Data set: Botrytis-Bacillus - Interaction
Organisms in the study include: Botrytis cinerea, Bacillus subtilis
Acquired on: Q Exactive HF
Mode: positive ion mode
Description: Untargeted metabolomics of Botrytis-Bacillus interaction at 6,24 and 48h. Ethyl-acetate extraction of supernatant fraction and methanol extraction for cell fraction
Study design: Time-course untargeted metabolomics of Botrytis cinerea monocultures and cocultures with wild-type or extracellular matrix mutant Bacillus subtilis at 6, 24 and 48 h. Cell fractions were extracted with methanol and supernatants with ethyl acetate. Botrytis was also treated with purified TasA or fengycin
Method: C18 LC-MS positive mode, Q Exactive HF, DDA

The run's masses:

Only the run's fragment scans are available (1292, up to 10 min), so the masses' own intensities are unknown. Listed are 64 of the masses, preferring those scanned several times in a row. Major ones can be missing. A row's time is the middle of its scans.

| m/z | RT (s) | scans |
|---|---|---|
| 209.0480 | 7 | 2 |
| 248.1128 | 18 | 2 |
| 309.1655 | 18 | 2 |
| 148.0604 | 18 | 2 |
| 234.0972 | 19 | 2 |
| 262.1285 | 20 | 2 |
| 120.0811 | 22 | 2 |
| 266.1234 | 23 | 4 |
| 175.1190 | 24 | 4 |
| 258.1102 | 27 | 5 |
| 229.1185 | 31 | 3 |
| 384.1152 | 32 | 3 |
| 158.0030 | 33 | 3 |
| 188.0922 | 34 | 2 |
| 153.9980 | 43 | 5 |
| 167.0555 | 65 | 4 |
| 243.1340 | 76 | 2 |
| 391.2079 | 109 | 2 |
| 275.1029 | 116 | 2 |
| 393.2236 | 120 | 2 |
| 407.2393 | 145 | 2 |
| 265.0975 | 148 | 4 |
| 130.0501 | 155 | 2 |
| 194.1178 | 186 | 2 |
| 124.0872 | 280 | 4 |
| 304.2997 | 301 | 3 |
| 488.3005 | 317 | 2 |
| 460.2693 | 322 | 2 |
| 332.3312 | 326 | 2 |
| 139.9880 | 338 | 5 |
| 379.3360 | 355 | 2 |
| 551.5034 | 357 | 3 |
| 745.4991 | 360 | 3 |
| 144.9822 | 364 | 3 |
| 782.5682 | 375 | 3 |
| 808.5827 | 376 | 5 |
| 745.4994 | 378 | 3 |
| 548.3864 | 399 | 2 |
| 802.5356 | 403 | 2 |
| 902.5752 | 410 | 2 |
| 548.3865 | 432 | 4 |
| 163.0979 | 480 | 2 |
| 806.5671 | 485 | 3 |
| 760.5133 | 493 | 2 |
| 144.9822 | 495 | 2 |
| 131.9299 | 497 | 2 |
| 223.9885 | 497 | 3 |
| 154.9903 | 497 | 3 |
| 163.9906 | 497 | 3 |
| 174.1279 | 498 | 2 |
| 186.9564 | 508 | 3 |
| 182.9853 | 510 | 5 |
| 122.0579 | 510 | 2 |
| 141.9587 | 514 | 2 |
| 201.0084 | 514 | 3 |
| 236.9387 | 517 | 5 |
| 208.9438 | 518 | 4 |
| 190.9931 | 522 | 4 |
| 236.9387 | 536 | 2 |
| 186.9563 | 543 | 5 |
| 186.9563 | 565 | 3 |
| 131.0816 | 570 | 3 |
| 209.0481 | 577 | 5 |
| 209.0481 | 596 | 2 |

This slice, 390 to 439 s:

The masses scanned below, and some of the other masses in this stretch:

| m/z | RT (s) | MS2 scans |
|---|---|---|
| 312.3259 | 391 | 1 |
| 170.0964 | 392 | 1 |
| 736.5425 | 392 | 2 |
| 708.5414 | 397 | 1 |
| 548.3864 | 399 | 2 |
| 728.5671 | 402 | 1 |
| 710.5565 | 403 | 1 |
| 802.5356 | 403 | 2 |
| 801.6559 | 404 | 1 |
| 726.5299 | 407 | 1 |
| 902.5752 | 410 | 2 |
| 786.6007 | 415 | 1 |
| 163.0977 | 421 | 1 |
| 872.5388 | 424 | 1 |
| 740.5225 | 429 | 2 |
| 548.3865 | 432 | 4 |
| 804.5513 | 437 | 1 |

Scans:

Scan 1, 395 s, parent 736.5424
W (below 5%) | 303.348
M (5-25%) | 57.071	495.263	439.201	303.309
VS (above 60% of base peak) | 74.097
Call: Ion formula probably C51H71NNaO+. This scan alone may not settle the call. Confidence 0.86.

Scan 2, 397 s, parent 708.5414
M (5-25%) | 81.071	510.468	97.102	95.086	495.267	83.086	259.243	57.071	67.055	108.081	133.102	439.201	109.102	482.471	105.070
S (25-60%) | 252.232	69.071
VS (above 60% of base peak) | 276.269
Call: C41H74NO8+; most likely C41H73NO8 as [M+H]+. No structure assigned. Confidence 0.75.

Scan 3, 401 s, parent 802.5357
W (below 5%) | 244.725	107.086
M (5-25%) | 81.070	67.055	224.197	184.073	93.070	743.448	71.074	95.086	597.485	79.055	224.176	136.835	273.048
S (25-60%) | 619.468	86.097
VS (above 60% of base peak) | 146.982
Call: Likely the lipid PC 36:5 (C44H78NO8P, [M+Na]+). Confidence 0.89.

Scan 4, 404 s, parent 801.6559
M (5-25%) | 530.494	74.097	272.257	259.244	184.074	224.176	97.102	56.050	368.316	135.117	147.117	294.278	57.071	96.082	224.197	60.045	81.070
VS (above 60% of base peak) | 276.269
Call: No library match. No formula scored well. Fragments with one fitting formula: 135.117 C10H15+, 97.102 C7H13+, 96.082 C6H10N+, 81.070 C6H9+, 74.097 C4H12N+.

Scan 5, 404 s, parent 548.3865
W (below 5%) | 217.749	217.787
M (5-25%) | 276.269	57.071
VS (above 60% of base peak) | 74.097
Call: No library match. Tentative formulas, best first: C32H55NO4P+ 0.25. Fragments with one fitting formula: 74.097 C4H12N+.

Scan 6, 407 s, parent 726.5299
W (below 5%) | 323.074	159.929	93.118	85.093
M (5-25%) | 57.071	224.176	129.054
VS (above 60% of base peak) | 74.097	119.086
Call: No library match. No formula scored well. Fragments with one fitting formula: 119.086 C9H11+, 74.097 C4H12N+.

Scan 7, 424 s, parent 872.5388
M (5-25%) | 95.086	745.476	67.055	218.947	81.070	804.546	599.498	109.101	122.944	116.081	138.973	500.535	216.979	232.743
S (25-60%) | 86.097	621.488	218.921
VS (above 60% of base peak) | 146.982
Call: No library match. No formula scored well. Fragments with one fitting formula: 109.101 C8H13+, 95.086 C7H11+, 86.097 C5H12N+, 81.070 C6H9+, 67.055 C5H7+.

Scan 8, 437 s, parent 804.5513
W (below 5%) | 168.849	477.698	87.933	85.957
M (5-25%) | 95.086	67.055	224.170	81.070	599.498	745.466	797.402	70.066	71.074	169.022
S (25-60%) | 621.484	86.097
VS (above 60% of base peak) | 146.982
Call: C44H80NNaO8P+; most likely C44H80NO8P as [M+Na]+. No structure assigned. Confidence 0.88. Likely class: Glycerophospholipids.

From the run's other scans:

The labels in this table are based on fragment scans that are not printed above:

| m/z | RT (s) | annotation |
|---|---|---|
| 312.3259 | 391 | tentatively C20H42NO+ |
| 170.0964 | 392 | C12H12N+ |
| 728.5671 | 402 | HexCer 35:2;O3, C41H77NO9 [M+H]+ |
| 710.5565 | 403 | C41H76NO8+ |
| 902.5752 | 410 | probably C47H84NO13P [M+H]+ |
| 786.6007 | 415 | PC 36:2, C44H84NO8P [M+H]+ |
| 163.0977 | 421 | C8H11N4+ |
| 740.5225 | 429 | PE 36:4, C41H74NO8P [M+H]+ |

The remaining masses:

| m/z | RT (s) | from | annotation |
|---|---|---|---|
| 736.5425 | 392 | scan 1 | tentatively C51H71NNaO+ |
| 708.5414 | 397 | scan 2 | probably C41H73NO8 [M+H]+ |
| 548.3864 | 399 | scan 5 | no label |
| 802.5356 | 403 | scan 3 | likely PC 36:5, C44H78NO8P [M+Na]+ |
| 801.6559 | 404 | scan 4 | no label |
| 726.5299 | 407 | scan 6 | no label |
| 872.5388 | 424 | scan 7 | no label |
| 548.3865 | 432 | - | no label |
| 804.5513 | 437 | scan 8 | probably C44H80NO8P [M+Na]+ |